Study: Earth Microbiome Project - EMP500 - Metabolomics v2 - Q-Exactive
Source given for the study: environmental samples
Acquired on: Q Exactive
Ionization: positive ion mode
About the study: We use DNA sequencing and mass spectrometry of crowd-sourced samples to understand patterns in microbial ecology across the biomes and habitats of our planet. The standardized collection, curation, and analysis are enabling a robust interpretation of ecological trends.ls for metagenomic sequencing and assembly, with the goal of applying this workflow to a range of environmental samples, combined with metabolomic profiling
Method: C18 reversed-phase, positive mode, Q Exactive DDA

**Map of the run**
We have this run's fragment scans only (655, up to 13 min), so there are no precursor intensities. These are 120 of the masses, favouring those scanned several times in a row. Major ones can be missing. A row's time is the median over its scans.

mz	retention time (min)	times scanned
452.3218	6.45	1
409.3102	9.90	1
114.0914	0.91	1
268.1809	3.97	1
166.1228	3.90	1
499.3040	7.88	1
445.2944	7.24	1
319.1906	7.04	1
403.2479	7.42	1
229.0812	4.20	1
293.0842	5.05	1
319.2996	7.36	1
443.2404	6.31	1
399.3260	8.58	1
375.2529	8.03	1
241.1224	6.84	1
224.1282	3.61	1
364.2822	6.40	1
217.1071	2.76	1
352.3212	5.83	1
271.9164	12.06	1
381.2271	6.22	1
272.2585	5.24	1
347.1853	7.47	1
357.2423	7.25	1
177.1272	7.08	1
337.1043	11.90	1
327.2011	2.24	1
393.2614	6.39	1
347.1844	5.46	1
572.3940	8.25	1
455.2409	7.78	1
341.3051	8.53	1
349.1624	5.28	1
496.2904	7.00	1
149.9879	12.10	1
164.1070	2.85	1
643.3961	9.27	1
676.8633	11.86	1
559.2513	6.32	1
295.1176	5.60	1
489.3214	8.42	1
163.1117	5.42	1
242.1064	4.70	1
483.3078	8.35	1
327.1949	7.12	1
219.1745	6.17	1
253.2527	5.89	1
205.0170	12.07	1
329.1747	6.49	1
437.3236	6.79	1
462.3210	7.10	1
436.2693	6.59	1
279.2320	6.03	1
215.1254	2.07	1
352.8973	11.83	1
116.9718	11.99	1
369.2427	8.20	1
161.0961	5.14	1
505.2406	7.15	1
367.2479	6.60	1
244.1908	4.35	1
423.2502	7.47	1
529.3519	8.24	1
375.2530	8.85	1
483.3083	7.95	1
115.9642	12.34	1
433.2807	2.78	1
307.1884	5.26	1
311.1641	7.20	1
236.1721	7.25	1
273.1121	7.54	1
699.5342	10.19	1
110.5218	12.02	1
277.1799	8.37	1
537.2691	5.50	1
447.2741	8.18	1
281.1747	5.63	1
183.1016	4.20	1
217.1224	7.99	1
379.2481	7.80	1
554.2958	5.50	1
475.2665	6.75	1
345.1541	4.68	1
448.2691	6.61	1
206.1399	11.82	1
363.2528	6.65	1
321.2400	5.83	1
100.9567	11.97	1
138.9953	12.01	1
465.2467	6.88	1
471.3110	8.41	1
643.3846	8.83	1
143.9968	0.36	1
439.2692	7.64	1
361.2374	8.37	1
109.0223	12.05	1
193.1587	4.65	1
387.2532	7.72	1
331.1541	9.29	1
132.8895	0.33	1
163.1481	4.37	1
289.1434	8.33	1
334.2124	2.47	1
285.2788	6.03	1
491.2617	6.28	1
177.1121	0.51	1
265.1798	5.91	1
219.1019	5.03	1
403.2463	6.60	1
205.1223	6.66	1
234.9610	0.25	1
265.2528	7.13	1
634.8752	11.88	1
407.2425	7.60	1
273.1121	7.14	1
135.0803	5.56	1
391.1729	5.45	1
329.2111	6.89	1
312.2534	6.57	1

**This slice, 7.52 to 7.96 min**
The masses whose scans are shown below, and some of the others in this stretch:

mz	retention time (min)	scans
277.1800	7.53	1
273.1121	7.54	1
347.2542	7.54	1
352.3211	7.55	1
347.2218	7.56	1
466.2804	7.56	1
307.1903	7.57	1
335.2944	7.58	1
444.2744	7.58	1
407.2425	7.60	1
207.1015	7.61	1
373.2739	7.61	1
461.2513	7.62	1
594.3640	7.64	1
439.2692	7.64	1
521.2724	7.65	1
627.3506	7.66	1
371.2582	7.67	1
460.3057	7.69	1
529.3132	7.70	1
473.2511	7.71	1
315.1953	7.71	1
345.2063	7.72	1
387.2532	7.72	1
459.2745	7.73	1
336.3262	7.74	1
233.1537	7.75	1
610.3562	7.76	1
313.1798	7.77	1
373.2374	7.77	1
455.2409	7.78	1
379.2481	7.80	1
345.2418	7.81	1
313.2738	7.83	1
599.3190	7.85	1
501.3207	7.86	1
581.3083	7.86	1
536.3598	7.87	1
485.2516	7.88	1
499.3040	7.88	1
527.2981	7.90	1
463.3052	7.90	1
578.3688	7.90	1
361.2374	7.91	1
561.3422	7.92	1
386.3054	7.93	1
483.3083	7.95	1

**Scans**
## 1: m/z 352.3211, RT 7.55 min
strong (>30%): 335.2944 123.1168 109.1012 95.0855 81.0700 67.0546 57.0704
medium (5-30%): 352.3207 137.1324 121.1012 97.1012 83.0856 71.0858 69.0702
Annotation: A weak lead: FA 22:3, C22H38O2, [M+NH4]+.
Peak assignments:
  m/z 57.0704 C4H9+
  m/z 67.0546 C5H7+
  m/z 69.0702 C5H9+
  m/z 71.0858 C5H11+
  m/z 81.0700 C6H9+
  m/z 83.0856 C6H11+
  m/z 95.0855 C7H11+
  m/z 97.1012 C7H13+
  m/z 109.1012 C8H13+
  m/z 121.1012 C9H13+
  m/z 123.1168 C9H15+
  m/z 137.1324 C10H17+
  m/z 335.2944 C22H39O2+ loss of NH3
  m/z 352.3207 C22H42NO2+ precursor

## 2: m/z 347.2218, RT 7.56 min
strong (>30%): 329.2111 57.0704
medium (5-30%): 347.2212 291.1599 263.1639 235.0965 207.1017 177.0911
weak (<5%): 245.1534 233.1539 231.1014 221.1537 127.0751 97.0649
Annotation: Likely formula C21H30O4 ([M+H]+, ion C21H31O4+).
Peak assignments:
  m/z 57.0704 C4H9+
  m/z 97.0649 C6H9O+
  m/z 177.0911 C11H13O2+
  m/z 207.1017 C12H15O3+
  m/z 235.0965 C13H15O4+
  m/z 245.1534 C16H21O2+
  m/z 263.1639 C16H23O3+ loss of C5H8O
  m/z 291.1599 C17H23O4+ loss of C4H8
  m/z 329.2111 C21H29O3+ loss of H2O
  m/z 347.2212 C21H31O4+ precursor
Candidates for C21H30O4 [M+H]+, with the chance of each:
  CC(C)=CCC(=O)C1(O)C=C(C(=O)CC(C)C)C(=O)C1CC=C(C)C, p=0.19
  CC(C)=CCC1=C(O)C(CC=C(C)C)C(=O)C(C(=O)CC(C)C)=C1O, p=0.16
  CC(C)=CCC1=CC(=O)C(O)(CC=C(C)C)C(O)=C1C(=O)CC(C)C, p=0.04
  not listed, p=0.61

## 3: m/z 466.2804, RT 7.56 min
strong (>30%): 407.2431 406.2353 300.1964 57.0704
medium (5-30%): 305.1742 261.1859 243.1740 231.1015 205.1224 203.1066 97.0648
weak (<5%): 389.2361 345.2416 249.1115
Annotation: Tentative composition C25H40NO7+. A better scan would help confirm this.
Peak assignments:
  m/z 57.0704 C4H9+
  m/z 97.0648 C6H9O+
  m/z 203.1066 C13H15O2+
  m/z 205.1224 C13H17O2+
  m/z 231.1015 C14H15O3+
  m/z 243.1740 C17H23O+
  m/z 249.1115 C14H17O4+
  m/z 261.1859 C17H25O2+
  m/z 300.1964 C19H26NO2+
  m/z 305.1742 C18H25O4+
  m/z 345.2416 C22H33O3+
  m/z 406.2353 C23H34O6+•
  m/z 407.2431 C23H35O6+ loss of C2H5NO

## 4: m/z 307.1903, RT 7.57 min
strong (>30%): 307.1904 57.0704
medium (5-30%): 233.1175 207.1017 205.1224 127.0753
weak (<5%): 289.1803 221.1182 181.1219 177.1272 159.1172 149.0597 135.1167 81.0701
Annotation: The ion is C18H27O4+.
Peak assignments:
  m/z 57.0704 C4H9+
  m/z 81.0701 C6H9+
  m/z 127.0753 C7H11O2+
  m/z 135.1167 C10H15+
  m/z 149.0597 C9H9O2+
  m/z 159.1172 C12H15+
  m/z 177.1272 C12H17O+
  m/z 181.1219 C11H17O2+
  m/z 205.1224 C13H17O2+
  m/z 207.1017 C12H15O3+
  m/z 221.1182 C13H17O3+ loss of C5H10O
  m/z 233.1175 C14H17O3+ loss of C4H10O
  m/z 289.1803 C18H25O3+ loss of H2O
  m/z 307.1904 C18H27O4+ precursor

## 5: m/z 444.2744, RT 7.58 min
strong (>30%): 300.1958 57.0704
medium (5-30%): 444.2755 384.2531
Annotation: Tentative composition C26H38NO5+.
Peak assignments:
  m/z 57.0704 C4H9+
  m/z 300.1958 C19H26NO2+
  m/z 384.2531 C24H34NO3+ loss of C2H4O2
  m/z 444.2755 C26H38NO5+ precursor

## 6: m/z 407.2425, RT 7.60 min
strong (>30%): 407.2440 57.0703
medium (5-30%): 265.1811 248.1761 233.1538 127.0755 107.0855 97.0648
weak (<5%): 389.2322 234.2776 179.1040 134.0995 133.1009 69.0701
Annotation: The ion is C23H35O6+.
Peak assignments:
  m/z 57.0703 C4H9+
  m/z 69.0701 C5H9+
  m/z 97.0648 C6H9O+
  m/z 107.0855 C8H11+
  m/z 127.0755 C7H11O2+
  m/z 133.1009 C10H13+
  m/z 233.1538 C15H21O2+
  m/z 389.2322 C23H33O5+ loss of H2O
  m/z 407.2440 C23H35O6+ precursor

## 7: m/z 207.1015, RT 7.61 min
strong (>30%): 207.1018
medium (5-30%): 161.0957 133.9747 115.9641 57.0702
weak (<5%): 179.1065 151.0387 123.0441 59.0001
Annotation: The ion is C12H15O3+.

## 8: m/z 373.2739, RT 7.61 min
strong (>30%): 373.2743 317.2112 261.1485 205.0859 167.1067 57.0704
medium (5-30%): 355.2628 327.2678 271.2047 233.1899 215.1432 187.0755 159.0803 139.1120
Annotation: The ion is C24H37O3+. Class: Benzene and substituted derivatives.
Peak assignments:
  m/z 57.0704 C4H9+
  m/z 139.1120 C9H15O+
  m/z 159.0803 C11H11O+
  m/z 167.1067 C10H15O2+
  m/z 187.0755 C12H11O2+
  m/z 205.0859 C12H13O3+
  m/z 215.1432 C15H19O+
  m/z 233.1899 C16H25O+
  m/z 261.1485 C16H21O3+
  m/z 271.2047 C19H27O+
  m/z 317.2112 C20H29O3+ loss of C4H8
  m/z 327.2678 C23H35O+ loss of CH2O2
  m/z 355.2628 C24H35O2+ loss of H2O
  m/z 373.2743 C24H37O3+ precursor

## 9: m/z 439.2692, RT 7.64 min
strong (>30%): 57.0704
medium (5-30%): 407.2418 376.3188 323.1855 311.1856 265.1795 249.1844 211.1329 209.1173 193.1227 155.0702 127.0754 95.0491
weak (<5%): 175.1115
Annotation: Likely formula C24H38O7 ([M+H]+, ion C24H39O7+).
Peak assignments:
  m/z 57.0704 C4H9+
  m/z 95.0491 C6H7O+
  m/z 127.0754 C7H11O2+
  m/z 155.0702 C8H11O3+
  m/z 175.1115 C12H15O+
  m/z 193.1227 C12H17O2+
  m/z 209.1173 C12H17O3+
  m/z 211.1329 C12H19O3+
  m/z 249.1844 C16H25O2+
  m/z 265.1795 C16H25O3+
  m/z 311.1856 C17H27O5+
  m/z 323.1855 C18H27O5+
  m/z 407.2418 C23H35O6+ loss of CH4O

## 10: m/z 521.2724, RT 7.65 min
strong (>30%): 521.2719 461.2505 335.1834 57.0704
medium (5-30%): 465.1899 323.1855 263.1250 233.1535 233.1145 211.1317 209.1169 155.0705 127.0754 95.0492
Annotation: Likely formula C26H42O9 ([M+Na]+, ion C26H42NaO9+).
Peak assignments:
  m/z 57.0704 C4H9+
  m/z 95.0492 C6H7O+
  m/z 127.0754 C7H11O2+
  m/z 155.0705 C8H11O3+
  m/z 209.1169 C12H17O3+
  m/z 233.1145 C12H18NaO3+
  m/z 233.1535 C15H21O2+
  m/z 263.1250 C13H20NaO4+
  m/z 323.1855 C18H27O5+
  m/z 335.1834 C17H28NaO5+
  m/z 461.2505 C24H38NaO7+ loss of C2H4O2
  m/z 521.2719 C26H42NaO9+ precursor

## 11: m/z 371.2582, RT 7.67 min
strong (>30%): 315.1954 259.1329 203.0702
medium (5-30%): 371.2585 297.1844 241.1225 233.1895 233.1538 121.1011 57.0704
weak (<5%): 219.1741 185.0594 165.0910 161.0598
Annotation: The ion is C24H35O3+.
Peak assignments:
  m/z 57.0704 C4H9+
  m/z 121.1011 C9H13+
  m/z 161.0598 C10H9O2+
  m/z 203.0702 C12H11O3+
  m/z 233.1538 C15H21O2+
  m/z 233.1895 C16H25O+
  m/z 241.1225 C16H17O2+
  m/z 259.1329 C16H19O3+
  m/z 297.1844 C20H25O2+ loss of C4H10O
  m/z 315.1954 C20H27O3+ loss of C4H8
  m/z 371.2585 C24H35O3+ precursor

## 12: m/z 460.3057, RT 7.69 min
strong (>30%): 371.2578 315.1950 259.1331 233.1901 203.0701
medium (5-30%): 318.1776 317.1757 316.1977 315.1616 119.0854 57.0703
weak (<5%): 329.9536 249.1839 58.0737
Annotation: The ion is C27H42NO5+.
Peak assignments:
  m/z 57.0703 C4H9+
  m/z 119.0854 C9H11+
  m/z 203.0701 C12H11O3+
  m/z 233.1901 C16H25O+
  m/z 259.1331 C16H19O3+
  m/z 315.1950 C20H27O3+
  m/z 317.1757 C19H25O4+
  m/z 371.2578 C24H35O3+ loss of C3H7NO2

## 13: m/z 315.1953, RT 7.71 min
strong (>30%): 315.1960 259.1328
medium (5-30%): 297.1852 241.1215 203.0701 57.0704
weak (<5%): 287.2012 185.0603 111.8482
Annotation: Tentative composition C20H27O3+.
Peak assignments:
  m/z 57.0704 C4H9+
  m/z 185.0603 C12H9O2+
  m/z 203.0701 C12H11O3+
  m/z 241.1215 C16H17O2+ loss of C4H10O
  m/z 259.1328 C16H19O3+ loss of C4H8
  m/z 287.2012 C19H27O2+ loss of CO
  m/z 297.1852 C20H25O2+ loss of H2O
  m/z 315.1960 C20H27O3+ precursor

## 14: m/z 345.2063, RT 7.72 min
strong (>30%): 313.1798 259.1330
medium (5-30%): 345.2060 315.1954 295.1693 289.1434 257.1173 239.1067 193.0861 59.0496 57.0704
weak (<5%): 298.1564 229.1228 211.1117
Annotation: The ion is C21H29O4+.
Peak assignments:
  m/z 57.0704 C4H9+
  m/z 59.0496 C3H7O+
  m/z 193.0861 C11H13O3+
  m/z 211.1117 C15H15O+
  m/z 229.1228 C15H17O2+
  m/z 257.1173 C16H17O3+ loss of C5H12O
  m/z 259.1330 C16H19O3+ loss of C5H10O
  m/z 289.1434 C17H21O4+ loss of C4H8
  m/z 295.1693 C20H23O2+
  m/z 313.1798 C20H25O3+ loss of CH4O
  m/z 315.1954 C20H27O3+ loss of CH2O
  m/z 345.2060 C21H29O4+ precursor

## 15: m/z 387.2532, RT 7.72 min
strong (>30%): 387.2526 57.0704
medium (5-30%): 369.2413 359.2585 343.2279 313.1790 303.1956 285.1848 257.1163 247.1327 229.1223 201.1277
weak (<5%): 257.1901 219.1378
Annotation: The ion is C24H35O4+.
Peak assignments:
  m/z 57.0704 C4H9+
  m/z 201.1277 C14H17O+
  m/z 219.1378 C14H19O2+
  m/z 229.1223 C15H17O2+
  m/z 247.1327 C15H19O3+
  m/z 257.1163 C16H17O3+
  m/z 257.1901 C18H25O+
  m/z 285.1848 C19H25O2+
  m/z 303.1956 C19H27O3+ loss of C5H8O
  m/z 313.1790 C20H25O3+ loss of C4H10O
  m/z 343.2279 C22H31O3+ loss of C2H4O
  m/z 359.2585 C23H35O3+ loss of CO
  m/z 369.2413 C24H33O3+ loss of H2O
  m/z 387.2526 C24H35O4+ precursor

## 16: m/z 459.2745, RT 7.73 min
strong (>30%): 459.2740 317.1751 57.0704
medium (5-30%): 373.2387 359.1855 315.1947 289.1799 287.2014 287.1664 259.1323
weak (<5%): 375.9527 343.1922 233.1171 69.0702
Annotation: Tentative composition C27H39O6+.
Peak assignments:
  m/z 57.0704 C4H9+
  m/z 69.0702 C5H9+
  m/z 233.1171 C14H17O3+
  m/z 259.1323 C16H19O3+
  m/z 287.2014 C19H27O2+
  m/z 289.1799 C18H25O3+
  m/z 315.1947 C20H27O3+
  m/z 317.1751 C19H25O4+
  m/z 359.1855 C21H27O5+
  m/z 373.2387 C23H33O4+ loss of C4H6O2
  m/z 459.2740 C27H39O6+ precursor

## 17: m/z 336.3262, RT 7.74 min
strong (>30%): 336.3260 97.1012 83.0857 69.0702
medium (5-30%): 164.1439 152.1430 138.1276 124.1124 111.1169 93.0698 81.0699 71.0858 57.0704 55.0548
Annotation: The ion is C22H42NO+.
Peak assignments:
  m/z 55.0548 C4H7+
  m/z 57.0704 C4H9+
  m/z 69.0702 C5H9+
  m/z 71.0858 C5H11+
  m/z 81.0699 C6H9+
  m/z 83.0857 C6H11+
  m/z 93.0698 C7H9+
  m/z 97.1012 C7H13+
  m/z 111.1169 C8H15+
  m/z 124.1124 C8H14N+
  m/z 138.1276 C9H16N+
  m/z 152.1430 C10H18N+
  m/z 164.1439 C11H18N+
  m/z 336.3260 C22H42NO+ precursor

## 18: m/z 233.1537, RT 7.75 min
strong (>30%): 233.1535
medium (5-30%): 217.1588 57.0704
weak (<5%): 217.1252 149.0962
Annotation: The ion is C15H21O2+.

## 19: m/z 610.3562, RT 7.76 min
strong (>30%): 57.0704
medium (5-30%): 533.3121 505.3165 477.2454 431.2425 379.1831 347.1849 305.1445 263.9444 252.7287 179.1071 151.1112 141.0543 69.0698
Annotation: Fragments with one fitting formula: 141.0543 C7H9O3+, 69.0698 C5H9+, 57.0704 C4H9+.

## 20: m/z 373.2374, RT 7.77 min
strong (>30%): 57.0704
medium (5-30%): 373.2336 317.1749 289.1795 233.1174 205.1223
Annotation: The ion is C23H33O4+.
Peak assignments:
  m/z 57.0704 C4H9+
  m/z 205.1223 C13H17O2+
  m/z 233.1174 C14H17O3+
  m/z 289.1795 C18H25O3+ loss of C5H8O
  m/z 317.1749 C19H25O4+ loss of C4H8
  m/z 373.2336 C23H33O4+ precursor

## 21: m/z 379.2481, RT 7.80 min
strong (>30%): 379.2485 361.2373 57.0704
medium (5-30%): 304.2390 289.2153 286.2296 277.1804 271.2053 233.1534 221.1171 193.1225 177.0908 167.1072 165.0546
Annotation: The ion is C22H35O5+.
Peak assignments:
  m/z 57.0704 C4H9+
  m/z 165.0546 C9H9O3+
  m/z 167.1072 C10H15O2+
  m/z 177.0908 C11H13O2+
  m/z 193.1225 C12H17O2+
  m/z 221.1171 C13H17O3+
  m/z 233.1534 C15H21O2+
  m/z 271.2053 C19H27O+
  m/z 277.1804 C17H25O3+
  m/z 286.2296 C20H30O+•
  m/z 289.2153 C19H29O2+ loss of C3H6O3
  m/z 361.2373 C22H33O4+ loss of H2O
  m/z 379.2485 C22H35O5+ precursor

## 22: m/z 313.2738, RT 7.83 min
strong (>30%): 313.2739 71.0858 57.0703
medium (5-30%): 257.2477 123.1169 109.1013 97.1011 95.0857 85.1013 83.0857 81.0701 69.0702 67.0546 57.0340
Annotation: The ion is C19H37O3+. Class: Glycerolipids.
Peak assignments:
  m/z 57.0340 C3H5O+
  m/z 57.0703 C4H9+
  m/z 67.0546 C5H7+
  m/z 69.0702 C5H9+
  m/z 71.0858 C5H11+
  m/z 81.0701 C6H9+
  m/z 83.0857 C6H11+
  m/z 85.1013 C6H13+
  m/z 95.0857 C7H11+
  m/z 97.1011 C7H13+
  m/z 109.1013 C8H13+
  m/z 123.1169 C9H15+
  m/z 257.2477 C16H33O2+ loss of C3H4O
  m/z 313.2739 C19H37O3+ precursor

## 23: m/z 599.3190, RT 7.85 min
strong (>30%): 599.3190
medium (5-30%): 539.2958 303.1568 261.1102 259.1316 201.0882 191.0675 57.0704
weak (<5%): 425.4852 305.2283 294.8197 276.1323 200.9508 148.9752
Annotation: [M+Na]+ of C32H48O9; best candidate, uncertain: Oleandrin, COC1CC(OC2CCC3(C)C(CCC4C3CCC3(C)C(C5=CC(=O)OC5)C(OC(C)=O)CC43O)C2)OC(C)C1O.

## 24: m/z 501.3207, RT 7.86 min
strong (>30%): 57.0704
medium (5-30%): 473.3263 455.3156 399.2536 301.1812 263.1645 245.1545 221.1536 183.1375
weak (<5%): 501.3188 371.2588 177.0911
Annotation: The ion is C30H45O6+.
Peak assignments:
  m/z 57.0704 C4H9+
  m/z 177.0911 C11H13O2+
  m/z 183.1375 C11H19O2+
  m/z 221.1536 C14H21O2+
  m/z 245.1545 C16H21O2+
  m/z 263.1645 C16H23O3+
  m/z 371.2588 C24H35O3+
  m/z 399.2536 C25H35O4+
  m/z 455.3156 C29H43O4+ loss of CH2O2
  m/z 473.3263 C29H45O5+ loss of CO
  m/z 501.3188 C30H45O6+ precursor

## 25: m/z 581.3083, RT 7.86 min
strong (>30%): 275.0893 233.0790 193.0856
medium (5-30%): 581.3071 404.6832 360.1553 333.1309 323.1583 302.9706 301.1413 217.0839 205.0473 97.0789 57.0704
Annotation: Tentative composition C32H46NaO8+.
Peak assignments:
  m/z 57.0704 C4H9+
  m/z 193.0856 C11H13O3+
  m/z 205.0473 C9H10NaO4+
  m/z 217.0839 C11H14NaO3+
  m/z 233.0790 C11H14NaO4+
  m/z 275.0893 C13H16NaO5+
  m/z 301.1413 C16H22NaO4+
  m/z 333.1309 C16H22NaO6+
  m/z 581.3071 C32H46NaO8+ precursor

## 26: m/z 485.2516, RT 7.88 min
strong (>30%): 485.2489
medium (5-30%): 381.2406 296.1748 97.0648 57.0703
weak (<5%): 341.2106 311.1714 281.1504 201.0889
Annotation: Tentative composition C26H38NaO7+.
Peak assignments:
  m/z 57.0703 C4H9+
  m/z 97.0648 C6H9O+
  m/z 201.0889 C11H14NaO2+
  m/z 281.1504 C17H22NaO2+
  m/z 296.1748 C18H25NaO2+•
  m/z 341.2106 C22H29O3+
  m/z 381.2406 C23H34NaO3+
  m/z 485.2489 C26H38NaO7+ precursor

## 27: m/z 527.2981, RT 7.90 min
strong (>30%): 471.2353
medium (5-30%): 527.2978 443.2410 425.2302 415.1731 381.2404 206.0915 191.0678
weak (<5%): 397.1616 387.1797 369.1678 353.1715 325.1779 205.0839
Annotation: Likely formula C29H44O7 ([M+Na]+, ion C29H44NaO7+).
Peak assignments:
  m/z 191.0678 C9H12NaO3+
  m/z 205.0839 C10H14NaO3+
  m/z 369.1678 C20H26NaO5+
  m/z 381.2404 C23H34NaO3+
  m/z 415.1731 C21H28NaO7+
  m/z 425.2302 C24H34NaO5+
  m/z 443.2410 C24H36NaO6+ loss of C5H8O
  m/z 471.2353 C25H36NaO7+ loss of C4H8
  m/z 527.2978 C29H44NaO7+ precursor

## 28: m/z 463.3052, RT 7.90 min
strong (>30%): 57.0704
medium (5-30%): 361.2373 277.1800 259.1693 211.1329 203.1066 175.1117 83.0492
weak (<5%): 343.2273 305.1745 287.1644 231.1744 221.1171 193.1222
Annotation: The ion is C27H43O6+. Another ion of the same compound would help confirm this.
Peak assignments:
  m/z 57.0704 C4H9+
  m/z 83.0492 C5H7O+
  m/z 175.1117 C12H15O+
  m/z 193.1222 C12H17O2+
  m/z 203.1066 C13H15O2+
  m/z 211.1329 C12H19O3+
  m/z 221.1171 C13H17O3+
  m/z 231.1744 C16H23O+
  m/z 259.1693 C17H23O2+
  m/z 277.1800 C17H25O3+
  m/z 287.1644 C18H23O3+
  m/z 305.1745 C18H25O4+
  m/z 343.2273 C22H31O3+
  m/z 361.2373 C22H33O4+

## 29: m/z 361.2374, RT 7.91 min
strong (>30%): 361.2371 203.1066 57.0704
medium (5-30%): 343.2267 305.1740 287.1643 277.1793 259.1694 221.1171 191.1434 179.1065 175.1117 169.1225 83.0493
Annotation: The ion is C22H33O4+.
Peak assignments:
  m/z 57.0704 C4H9+
  m/z 83.0493 C5H7O+
  m/z 169.1225 C10H17O2+
  m/z 175.1117 C12H15O+
  m/z 179.1065 C11H15O2+
  m/z 191.1434 C13H19O+
  m/z 203.1066 C13H15O2+
  m/z 221.1171 C13H17O3+
  m/z 259.1694 C17H23O2+
  m/z 277.1793 C17H25O3+ loss of C5H8O
  m/z 287.1643 C18H23O3+ loss of C4H10O
  m/z 305.1740 C18H25O4+ loss of C4H8
  m/z 343.2267 C22H31O3+ loss of H2O
  m/z 361.2371 C22H33O4+ precursor

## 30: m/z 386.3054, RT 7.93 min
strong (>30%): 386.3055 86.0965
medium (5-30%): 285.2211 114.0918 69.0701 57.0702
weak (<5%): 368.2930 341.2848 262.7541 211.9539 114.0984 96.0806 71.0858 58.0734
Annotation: The ion is C25H40NO2+.
Peak assignments:
  m/z 57.0702 C4H9+
  m/z 69.0701 C5H9+
  m/z 71.0858 C5H11+
  m/z 86.0965 C5H12N+
  m/z 96.0806 C6H10N+
  m/z 114.0918 C6H12NO+
  m/z 285.2211 C20H29O+
  m/z 341.2848 C24H37O+ loss of CH3NO
  m/z 386.3055 C25H40NO2+ precursor

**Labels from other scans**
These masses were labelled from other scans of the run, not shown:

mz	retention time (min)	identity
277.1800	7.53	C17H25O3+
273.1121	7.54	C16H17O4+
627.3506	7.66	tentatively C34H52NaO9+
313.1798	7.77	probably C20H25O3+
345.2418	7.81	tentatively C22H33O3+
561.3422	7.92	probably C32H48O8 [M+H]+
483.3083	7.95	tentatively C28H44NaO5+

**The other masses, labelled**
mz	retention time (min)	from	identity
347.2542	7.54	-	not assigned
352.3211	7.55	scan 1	tentatively FA 22:3, C22H38O2 [M+NH4]+
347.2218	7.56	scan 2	probably C21H30O4 [M+H]+
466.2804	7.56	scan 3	tentatively C25H40NO7+
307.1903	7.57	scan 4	C18H27O4+
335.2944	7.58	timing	probably [M+H]+ of the molecule that gives 352.3211 (tentatively FA 22:3)
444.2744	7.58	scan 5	tentatively C26H38NO5+
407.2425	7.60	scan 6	C23H35O6+
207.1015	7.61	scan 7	probably C12H15O3+
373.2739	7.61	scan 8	C24H37O3+
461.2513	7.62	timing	probably [M+Na]+ of the molecule that gives 439.2692 (C24H38O7)
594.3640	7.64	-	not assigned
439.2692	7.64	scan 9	probably C24H38O7 [M+H]+
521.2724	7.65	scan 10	probably C26H42O9 [M+Na]+
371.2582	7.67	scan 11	C24H35O3+
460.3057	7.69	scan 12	C27H42NO5+
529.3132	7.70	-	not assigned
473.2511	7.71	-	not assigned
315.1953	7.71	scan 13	tentatively C20H27O3+
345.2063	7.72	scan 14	C21H29O4+
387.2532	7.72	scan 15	C24H35O4+
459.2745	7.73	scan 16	tentatively C27H39O6+
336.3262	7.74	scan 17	C22H42NO+
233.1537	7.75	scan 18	probably C15H21O2+
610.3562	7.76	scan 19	not assigned
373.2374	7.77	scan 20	C23H33O4+
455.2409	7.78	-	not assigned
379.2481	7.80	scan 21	C22H35O5+
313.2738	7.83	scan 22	C19H37O3+
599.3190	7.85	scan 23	tentatively Oleandrin, C32H48O9 [M+Na]+
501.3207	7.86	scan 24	C30H45O6+
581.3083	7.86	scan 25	tentatively C32H46NaO8+
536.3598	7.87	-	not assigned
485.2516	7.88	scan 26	tentatively C26H38NaO7+
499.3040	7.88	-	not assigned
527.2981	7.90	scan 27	probably C29H44O7 [M+Na]+
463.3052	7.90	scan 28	probably C27H43O6+
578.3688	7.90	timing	probably [M+NH4]+ of the molecule that gives 561.3422 (C32H48O8)
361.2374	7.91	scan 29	C22H33O4+
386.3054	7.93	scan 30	C25H40NO2+

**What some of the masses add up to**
- At 7.55 min, 2 masses probably come from one molecule, tentatively FA 22:3 (C22H38O2): 352.3211 [M+NH4]+ and 335.2944 [M+H]+.
- At 7.64 min, 2 masses probably come from one molecule, C24H38O7: 439.2692 [M+H]+ and 461.2513 [M+Na]+.
- At 7.92 min, 2 masses probably come from one molecule, C32H48O8: 561.3422 [M+H]+ and 578.3688 [M+NH4]+.